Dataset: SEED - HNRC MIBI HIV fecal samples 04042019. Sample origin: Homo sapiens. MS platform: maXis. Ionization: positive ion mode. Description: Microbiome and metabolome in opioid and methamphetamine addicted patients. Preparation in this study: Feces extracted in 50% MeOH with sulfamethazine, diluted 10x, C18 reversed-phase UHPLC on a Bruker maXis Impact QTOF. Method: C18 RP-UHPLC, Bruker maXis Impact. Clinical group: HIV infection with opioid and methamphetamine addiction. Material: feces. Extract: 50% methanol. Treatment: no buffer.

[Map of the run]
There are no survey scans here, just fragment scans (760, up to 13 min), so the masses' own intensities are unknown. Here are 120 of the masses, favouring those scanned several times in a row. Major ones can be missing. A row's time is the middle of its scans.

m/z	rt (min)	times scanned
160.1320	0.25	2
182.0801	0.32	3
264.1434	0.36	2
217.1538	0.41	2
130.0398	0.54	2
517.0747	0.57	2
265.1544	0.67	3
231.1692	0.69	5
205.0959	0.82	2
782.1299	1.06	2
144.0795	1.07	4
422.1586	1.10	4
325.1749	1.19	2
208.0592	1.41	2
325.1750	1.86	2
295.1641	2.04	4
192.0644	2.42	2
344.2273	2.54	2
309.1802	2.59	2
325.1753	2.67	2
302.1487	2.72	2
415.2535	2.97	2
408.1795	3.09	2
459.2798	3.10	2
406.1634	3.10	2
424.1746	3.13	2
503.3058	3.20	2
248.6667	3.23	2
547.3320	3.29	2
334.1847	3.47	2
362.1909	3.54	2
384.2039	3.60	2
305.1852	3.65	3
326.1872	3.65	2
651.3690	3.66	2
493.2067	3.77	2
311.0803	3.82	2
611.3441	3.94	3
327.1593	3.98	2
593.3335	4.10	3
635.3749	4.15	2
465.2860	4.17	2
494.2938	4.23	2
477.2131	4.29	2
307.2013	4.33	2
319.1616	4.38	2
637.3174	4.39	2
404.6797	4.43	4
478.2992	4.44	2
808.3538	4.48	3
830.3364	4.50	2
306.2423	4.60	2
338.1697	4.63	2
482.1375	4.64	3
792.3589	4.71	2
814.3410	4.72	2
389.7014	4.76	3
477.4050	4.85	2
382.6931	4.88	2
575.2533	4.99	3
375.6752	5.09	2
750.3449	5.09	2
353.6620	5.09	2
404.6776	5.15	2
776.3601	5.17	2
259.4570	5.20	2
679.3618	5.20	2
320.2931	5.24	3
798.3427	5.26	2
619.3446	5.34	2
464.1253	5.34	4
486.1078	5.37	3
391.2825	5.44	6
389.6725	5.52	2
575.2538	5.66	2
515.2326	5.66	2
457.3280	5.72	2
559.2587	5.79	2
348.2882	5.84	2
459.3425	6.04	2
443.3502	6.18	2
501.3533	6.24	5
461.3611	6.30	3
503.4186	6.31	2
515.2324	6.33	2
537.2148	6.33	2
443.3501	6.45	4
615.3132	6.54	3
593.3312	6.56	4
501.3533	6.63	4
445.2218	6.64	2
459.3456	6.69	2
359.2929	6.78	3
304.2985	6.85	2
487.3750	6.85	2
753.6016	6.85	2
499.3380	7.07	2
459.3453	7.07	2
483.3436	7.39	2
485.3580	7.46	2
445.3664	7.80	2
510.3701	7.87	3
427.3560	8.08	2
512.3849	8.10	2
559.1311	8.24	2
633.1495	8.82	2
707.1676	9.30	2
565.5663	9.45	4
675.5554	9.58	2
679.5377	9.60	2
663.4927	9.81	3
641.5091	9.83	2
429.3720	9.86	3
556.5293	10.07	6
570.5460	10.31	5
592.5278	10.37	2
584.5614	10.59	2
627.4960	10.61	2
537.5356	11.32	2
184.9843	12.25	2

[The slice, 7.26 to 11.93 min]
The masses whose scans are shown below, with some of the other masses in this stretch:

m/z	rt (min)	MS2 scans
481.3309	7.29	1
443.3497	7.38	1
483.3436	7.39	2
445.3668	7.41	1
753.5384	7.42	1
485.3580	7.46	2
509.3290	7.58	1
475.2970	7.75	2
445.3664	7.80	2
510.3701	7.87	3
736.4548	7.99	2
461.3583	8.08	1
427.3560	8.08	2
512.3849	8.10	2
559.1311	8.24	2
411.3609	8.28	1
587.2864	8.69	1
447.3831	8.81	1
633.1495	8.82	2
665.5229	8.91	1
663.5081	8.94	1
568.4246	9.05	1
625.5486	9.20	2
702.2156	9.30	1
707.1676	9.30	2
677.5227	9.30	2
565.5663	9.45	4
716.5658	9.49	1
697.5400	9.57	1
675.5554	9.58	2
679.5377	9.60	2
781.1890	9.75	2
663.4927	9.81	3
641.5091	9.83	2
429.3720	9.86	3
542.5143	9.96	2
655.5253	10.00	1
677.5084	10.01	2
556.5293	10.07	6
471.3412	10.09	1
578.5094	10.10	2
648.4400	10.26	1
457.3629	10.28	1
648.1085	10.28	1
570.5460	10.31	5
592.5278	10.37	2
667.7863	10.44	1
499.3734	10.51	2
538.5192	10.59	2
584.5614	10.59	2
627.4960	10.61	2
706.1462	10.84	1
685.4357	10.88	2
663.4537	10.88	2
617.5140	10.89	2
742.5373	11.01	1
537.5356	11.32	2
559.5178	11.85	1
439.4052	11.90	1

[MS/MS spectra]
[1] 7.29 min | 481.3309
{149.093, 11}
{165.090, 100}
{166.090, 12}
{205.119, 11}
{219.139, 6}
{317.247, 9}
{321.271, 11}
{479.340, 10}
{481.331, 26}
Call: Tentative composition C31H45O4+. Confidence 0.70.
Annotated peaks:
149.093 C10H13O+
165.090 C10H13O2+
205.119 C13H17O2+
481.331 C31H45O4+ precursor

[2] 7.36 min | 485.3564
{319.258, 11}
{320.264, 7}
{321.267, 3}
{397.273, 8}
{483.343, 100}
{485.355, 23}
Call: Tentative composition C29H50NaO4+. Another ion of the same compound would help confirm this.

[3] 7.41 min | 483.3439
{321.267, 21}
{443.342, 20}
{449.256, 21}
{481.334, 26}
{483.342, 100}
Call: Tentative composition C31H47O4+. This scan alone may not settle the call.

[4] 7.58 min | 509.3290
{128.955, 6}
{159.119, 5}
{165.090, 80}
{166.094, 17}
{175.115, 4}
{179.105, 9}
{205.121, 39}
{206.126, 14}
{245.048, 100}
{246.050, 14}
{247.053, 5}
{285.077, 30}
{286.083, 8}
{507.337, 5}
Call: Ion C29H49O5S+, likely [M+H]+ of C29H48O5S; structure open. Confidence 0.88.
Annotated peaks:
159.119 C9H19S+
165.090 C10H13O2+
179.105 C11H15O2+
205.121 C13H17O2+
285.077 C13H17O5S+
Ranked candidates for C29H48O5S [M+H]+:
Cc1c(C)c2c(c(C)c1OS(=O)(=O)O)CCC(C)(C=CCC(C)CCCC(C)CCCC(C)C)O2 (in silico) 0.10
not listed 0.90

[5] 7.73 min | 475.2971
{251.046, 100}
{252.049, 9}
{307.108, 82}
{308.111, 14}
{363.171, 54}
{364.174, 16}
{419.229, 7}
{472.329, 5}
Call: Ion C28H44O4P+, likely [M+H]+ of C28H43O4P; structure open. Confidence 0.90. Likely class: Organic phosphoric acids and derivatives.
Annotated peaks:
307.108 C16H20O4P+
363.171 C20H28O4P+
419.229 C24H36O4P+ (C4H8 lost)

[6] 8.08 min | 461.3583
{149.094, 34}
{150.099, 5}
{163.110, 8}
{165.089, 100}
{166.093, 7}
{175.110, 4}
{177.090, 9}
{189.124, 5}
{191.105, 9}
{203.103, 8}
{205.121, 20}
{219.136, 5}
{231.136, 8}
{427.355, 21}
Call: Ion C29H49O4+, likely [M+H]+ of C29H48O4; structure open. Confidence 0.82. Likely class: Prenol lipids.
Annotated peaks:
149.094 C10H13O+
163.110 C11H15O+
165.089 C10H13O2+
177.090 C11H13O2+
191.105 C12H15O2+
203.103 C13H15O2+
205.121 C13H17O2+
219.136 C14H19O2+
231.136 C15H19O2+
Ranked candidates for C29H48O4 [M+H]+:
13'-carboxy-alpha-tocopherol, Cc1c(C)c2c(c(C)c1O)CCC(C)(CCCC(C)CCCC(C)CCCC(C)C(=O)O)O2 0.26
Cc1c(C)c2c(c(C)c1O)CC1(OO1)C(C)(CCCC(C)CCCC(C)CCCC(C)C)O2 0.06
CCCC(Oc1c(C)c(C)c2c(c1C)CCC(C)(CCCC(C)CCCC(C)C)O2)C(=O)O 0.05
not listed 0.63

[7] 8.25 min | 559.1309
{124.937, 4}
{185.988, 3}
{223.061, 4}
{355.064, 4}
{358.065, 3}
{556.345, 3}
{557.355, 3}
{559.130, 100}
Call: Likely siloxane background ion. This scan alone may not settle the call. Confidence 0.93.

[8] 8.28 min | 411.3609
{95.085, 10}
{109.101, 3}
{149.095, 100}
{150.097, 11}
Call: Tentative composition C29H47O+. Confidence 0.51.
Annotated peaks:
95.085 C7H11+
149.095 C10H13O+
Ranked candidates for C29H48O2 [M+H-H2O]+:
CC(C)=CCCC(C)CCCC(C)CCCC1(C)CCc2c(C)c(O)c(C)c(C)c2O1 0.10
not listed 0.90

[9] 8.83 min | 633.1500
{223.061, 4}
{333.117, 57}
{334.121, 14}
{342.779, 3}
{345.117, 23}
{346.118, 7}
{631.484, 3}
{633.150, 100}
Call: Likely siloxane background ion. This scan alone may not settle the call. Confidence 0.93.

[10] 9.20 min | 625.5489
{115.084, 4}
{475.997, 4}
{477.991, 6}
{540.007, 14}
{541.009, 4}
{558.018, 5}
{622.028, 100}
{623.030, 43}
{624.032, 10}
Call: Ion formula C37H73N2O5+; adduct and structure open. Much of the strong signal is not assigned to this ion.

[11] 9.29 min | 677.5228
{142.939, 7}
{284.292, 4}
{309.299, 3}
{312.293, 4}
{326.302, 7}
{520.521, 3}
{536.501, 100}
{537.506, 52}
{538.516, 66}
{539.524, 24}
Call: A weak lead: PE-Cer 34:1;O3, C36H73N2O7P, [M+H]+. Confidence 0.61.
Annotated peaks:
326.302 C20H40NO2+
536.501 C34H66NO3+
538.516 C34H68NO3+

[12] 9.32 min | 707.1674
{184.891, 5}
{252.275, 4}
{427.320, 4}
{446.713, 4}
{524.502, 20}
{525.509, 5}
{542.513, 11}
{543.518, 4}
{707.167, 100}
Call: Likely siloxane background ion. This scan alone may not settle the call. Confidence 0.93.

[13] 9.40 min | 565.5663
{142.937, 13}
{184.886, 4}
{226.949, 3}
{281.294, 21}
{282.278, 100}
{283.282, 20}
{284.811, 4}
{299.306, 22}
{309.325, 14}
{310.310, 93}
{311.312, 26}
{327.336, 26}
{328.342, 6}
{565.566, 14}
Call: [M+H]+ of C36H72N2O2; probably N-[2-(hexadecanoylamino)ethyl]octadecanamide, CCCCCCCCCCCCCCCCCC(=O)NCCNC(=O)CCCCCCCCCCCCCCC or a near isomer. Confidence 0.73. Likely class: Fatty Acyls.
Annotated peaks:
281.294 C18H37N2+
282.278 C18H36NO+
309.325 C20H41N2+
310.310 C20H40NO+
565.566 C36H73N2O2+ precursor

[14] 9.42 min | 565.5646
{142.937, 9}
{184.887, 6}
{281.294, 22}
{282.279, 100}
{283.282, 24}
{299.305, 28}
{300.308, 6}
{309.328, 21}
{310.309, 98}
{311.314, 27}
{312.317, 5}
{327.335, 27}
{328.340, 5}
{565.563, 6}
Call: Tentative composition C36H73N2O2+. This spectrum alone may not be enough to confirm it.

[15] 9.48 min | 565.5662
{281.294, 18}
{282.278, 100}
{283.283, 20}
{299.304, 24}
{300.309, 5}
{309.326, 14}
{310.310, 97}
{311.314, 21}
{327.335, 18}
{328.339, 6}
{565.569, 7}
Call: [M+H]+ of C36H72N2O2; probably N-[2-(hexadecanoylamino)ethyl]octadecanamide, CCCCCCCCCCCCCCCCCC(=O)NCCNC(=O)CCCCCCCCCCCCCCC or a near isomer. Confidence 0.73. Likely class: Fatty Acyls.
Annotated peaks:
281.294 C18H37N2+
282.278 C18H36NO+
299.304 C18H39N2O+
327.335 C20H43N2O+

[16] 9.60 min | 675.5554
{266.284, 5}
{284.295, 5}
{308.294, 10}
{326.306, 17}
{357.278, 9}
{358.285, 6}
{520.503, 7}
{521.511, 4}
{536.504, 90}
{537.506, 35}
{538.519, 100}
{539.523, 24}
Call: Tentative composition C42H75O6+. This scan alone may not settle the call.

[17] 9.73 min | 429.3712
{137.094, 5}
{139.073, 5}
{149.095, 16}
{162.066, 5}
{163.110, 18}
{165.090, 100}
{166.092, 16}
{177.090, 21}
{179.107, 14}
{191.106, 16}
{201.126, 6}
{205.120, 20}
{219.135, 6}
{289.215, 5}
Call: Ion C29H49O2+, likely [M+H]+ of C29H48O2; structure open. Confidence 0.71. Likely class: Prenol lipids.
Annotated peaks:
137.094 C9H13O+
139.073 C8H11O2+
149.095 C10H13O+
163.110 C11H15O+
165.090 C10H13O2+
177.090 C11H13O2+
191.106 C12H15O2+
201.126 C14H17O+
205.120 C13H17O2+
219.135 C14H19O2+
289.215 C19H29O2+

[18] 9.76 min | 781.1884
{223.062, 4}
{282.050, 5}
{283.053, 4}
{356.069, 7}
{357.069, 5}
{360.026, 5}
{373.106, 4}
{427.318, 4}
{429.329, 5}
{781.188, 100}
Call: Likely siloxane background ion. This scan alone may not settle the call. Confidence 0.93.

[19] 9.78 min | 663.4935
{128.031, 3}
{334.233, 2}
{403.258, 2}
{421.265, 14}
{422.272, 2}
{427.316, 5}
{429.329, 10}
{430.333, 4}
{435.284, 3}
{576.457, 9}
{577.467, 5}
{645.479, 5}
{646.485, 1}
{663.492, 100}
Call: Ranked ion formulas (unconfirmed): C38H67N2O7+ 0.09. Mass differences fit H2O to 645.479.

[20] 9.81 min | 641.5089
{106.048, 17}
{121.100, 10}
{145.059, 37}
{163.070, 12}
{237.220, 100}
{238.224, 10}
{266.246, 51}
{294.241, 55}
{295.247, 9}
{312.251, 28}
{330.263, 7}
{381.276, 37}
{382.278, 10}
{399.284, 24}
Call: Ion C36H69N2O7+, likely [M+H]+ of C36H68N2O7; structure open. Confidence 0.99. Likely class: Carboxylic acids and derivatives.
Annotated peaks:
106.048 C3H8NO3+
121.100 C9H13+
145.059 C5H9N2O3+
163.070 C5H11N2O4+
237.220 C16H29O+
266.246 C17H32NO+
294.241 C18H32NO2+
312.251 C18H34NO3+
399.284 C21H39N2O5+
Ranked candidates for C36H68N2O7 [M+H]+:
Topostin D (D640), CCCCCCCCCCCCCC(CC(=O)NCC(=O)NC(CO)C(=O)O)OC(=O)CCCCCCCCCCCC(C)C 0.21
CC(C)CCCCCCCCCCCC(=O)OC(CCCCCCCCCCC(C)C)CC(=O)NCC(=O)NC(CO)C(=O)O 0.20
NAGlySer 15:0/16:0, CCCCCCCCCCCCCCC(=O)OC(CCCCCCCC)CCCCCCC(=O)NCC(=O)NC(CO)C(=O)O 0.13
not listed 0.46

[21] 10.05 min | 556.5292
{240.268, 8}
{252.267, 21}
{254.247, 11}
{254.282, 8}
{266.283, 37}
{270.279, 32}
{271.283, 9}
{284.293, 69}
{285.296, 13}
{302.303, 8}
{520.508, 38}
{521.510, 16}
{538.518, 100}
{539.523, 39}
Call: Ion C34H70NO4+, likely [M+H]+ of C34H69NO4; structure open. Confidence 0.97. Likely class: Sphingolipids.
Annotated peaks:
252.267 C17H34N+
254.247 C16H32NO+
254.282 C17H36N+
266.283 C18H36N+
284.293 C18H38NO+
302.303 C18H40NO2+
538.518 C34H68NO3+ (H2O lost)

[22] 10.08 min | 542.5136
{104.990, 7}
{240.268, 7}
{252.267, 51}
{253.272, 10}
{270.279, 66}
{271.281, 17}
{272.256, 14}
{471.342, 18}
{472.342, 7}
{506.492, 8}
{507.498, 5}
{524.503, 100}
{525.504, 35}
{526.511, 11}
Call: Tentative composition C33H68NO4+. This scan alone may not settle the call.

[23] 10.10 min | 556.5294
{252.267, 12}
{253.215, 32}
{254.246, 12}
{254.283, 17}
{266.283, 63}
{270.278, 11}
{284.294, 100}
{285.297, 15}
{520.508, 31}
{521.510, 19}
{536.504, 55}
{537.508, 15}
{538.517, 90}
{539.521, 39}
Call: Probably Cer 34:0;O3, C34H69NO4, as [M+H]+. Confidence 0.84.
Annotated peaks:
252.267 C17H34N+
253.215 C16H29O2+
254.246 C16H32NO+
254.283 C17H36N+
266.283 C18H36N+
270.278 C17H36NO+
284.294 C18H38NO+
520.508 C34H66NO2+ (2 H2O lost)
538.517 C34H68NO3+ (H2O lost)

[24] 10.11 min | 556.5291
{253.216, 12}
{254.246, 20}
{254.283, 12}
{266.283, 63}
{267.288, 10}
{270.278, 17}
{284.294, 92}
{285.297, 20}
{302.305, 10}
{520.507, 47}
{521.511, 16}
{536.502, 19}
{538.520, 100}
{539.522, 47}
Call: Ion formula C34H70NO4+; adduct and structure open. Confidence 1.00. Likely class: Sphingolipids.
Annotated peaks:
254.246 C16H32NO+
254.283 C17H36N+
266.283 C18H36N+
270.278 C17H36NO+
284.294 C18H38NO+
302.305 C18H40NO2+
520.507 C34H66NO2+ (2 H2O lost)

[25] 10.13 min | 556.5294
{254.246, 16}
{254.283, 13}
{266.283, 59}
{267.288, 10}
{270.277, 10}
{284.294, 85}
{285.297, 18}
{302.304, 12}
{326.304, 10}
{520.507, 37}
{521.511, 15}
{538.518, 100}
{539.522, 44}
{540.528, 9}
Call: Ion formula C34H70NO4+; adduct and structure open. Confidence 1.00. Likely class: Sphingolipids.
Annotated peaks:
254.246 C16H32NO+
254.283 C17H36N+
266.283 C18H36N+
270.277 C17H36NO+
284.294 C18H38NO+
302.304 C18H40NO2+
326.304 C20H40NO2+
520.507 C34H66NO2+ (2 H2O lost)

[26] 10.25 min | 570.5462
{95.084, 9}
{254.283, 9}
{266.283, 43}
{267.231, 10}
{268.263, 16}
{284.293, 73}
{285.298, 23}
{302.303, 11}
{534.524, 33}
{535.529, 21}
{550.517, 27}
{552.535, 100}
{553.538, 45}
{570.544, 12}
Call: Ion formula C35H72NO4+; adduct and structure open. Confidence 1.00. Likely class: Sphingolipids.
Annotated peaks:
95.084 C7H11+
254.283 C17H36N+
266.283 C18H36N+
268.263 C17H34NO+
284.293 C18H38NO+
302.303 C18H40NO2+
570.544 C35H72NO4+ precursor

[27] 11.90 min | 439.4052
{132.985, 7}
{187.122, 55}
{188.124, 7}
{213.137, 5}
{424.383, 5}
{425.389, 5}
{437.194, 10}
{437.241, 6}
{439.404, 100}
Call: Ranked ion formulas (unconfirmed): C30H51N2+ 0.15.

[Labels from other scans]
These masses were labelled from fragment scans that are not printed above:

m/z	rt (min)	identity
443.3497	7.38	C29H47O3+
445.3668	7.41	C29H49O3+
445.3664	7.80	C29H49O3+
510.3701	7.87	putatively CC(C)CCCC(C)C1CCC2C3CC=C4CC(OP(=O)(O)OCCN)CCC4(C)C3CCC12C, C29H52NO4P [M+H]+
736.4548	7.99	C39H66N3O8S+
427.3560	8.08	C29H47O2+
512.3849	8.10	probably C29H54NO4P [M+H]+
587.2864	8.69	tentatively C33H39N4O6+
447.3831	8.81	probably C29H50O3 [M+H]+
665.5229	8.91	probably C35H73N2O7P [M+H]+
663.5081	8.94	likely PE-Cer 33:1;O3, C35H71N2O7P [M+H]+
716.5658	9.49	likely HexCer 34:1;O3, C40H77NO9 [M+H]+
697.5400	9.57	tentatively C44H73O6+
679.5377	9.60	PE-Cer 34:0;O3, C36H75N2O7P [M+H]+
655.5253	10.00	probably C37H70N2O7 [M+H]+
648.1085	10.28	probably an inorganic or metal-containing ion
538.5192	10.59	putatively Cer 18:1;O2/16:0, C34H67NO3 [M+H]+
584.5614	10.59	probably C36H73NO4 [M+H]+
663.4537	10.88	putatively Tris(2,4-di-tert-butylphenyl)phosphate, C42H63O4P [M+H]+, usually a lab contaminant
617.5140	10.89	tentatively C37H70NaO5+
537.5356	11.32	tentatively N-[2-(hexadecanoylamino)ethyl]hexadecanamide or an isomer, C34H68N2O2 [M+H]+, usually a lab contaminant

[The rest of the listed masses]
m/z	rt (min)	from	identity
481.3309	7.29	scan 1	tentatively C31H45O4+
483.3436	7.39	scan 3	tentatively C31H47O4+
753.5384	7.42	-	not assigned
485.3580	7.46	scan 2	tentatively C29H50NaO4+
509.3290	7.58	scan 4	probably C29H48O5S [M+H]+
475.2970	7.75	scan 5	probably C28H43O4P [M+H]+
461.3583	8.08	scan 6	probably C29H48O4 [M+H]+
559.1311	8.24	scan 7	probably a siloxane background ion
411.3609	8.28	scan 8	tentatively C29H47O+
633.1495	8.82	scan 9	probably a siloxane background ion
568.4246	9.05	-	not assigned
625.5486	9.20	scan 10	probably C37H73N2O5+ (the spectrum may be mixed)
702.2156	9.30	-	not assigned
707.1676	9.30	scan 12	probably a siloxane background ion
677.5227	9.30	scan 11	tentatively PE-Cer 34:1;O3, C36H73N2O7P [M+H]+
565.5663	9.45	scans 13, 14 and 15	likely N-[2-(hexadecanoylamino)ethyl]octadecanamide or an isomer, C36H72N2O2 [M+H]+, usually a lab contaminant
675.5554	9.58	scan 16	tentatively C42H75O6+
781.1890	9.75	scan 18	probably a siloxane background ion
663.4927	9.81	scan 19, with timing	probably [M+Na]+ of the molecule that gives 641.5091 (C36H68N2O7)
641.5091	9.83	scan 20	probably C36H68N2O7 [M+H]+
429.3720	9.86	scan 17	probably C29H48O2 [M+H]+
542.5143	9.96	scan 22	tentatively C33H68NO4+
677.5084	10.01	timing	probably [M+Na]+ of the molecule that gives 655.5253 (C37H70N2O7)
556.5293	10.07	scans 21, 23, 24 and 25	likely Cer 34:0;O3, C34H69NO4 [M+H]+
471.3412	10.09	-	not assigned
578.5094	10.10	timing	probably [M+Na]+ of the molecule that gives 556.5293 (likely Cer 34:0;O3)
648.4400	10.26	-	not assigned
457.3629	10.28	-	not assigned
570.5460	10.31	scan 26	C35H72NO4+
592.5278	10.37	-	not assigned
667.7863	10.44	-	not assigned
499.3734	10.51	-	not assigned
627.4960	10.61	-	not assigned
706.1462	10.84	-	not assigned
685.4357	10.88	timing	probably [M+Na]+ of the molecule that gives 663.4537 (putatively Tris(2,4-di-tert-butylphenyl)phosphate), usually a lab contaminant
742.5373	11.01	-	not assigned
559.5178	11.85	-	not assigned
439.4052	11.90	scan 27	not assigned

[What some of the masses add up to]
- At 9.83 min, 2 masses probably come from one molecule, C36H68N2O7: 641.5091 [M+H]+ and 663.4927 [M+Na]+.
- At 10.00 min, 2 masses probably come from one molecule, C37H70N2O7: 655.5253 [M+H]+ and 677.5084 [M+Na]+.
- At 10.07 min, 2 masses probably come from one molecule, likely Cer 34:0;O3 (C34H69NO4): 556.5293 [M+H]+ and 578.5094 [M+Na]+.
- At 10.88 min, 2 masses probably come from one molecule, putatively Tris(2,4-di-tert-butylphenyl)phosphate (C42H63O4P), usually a lab contaminant: 663.4537 [M+H]+ and 685.4357 [M+Na]+.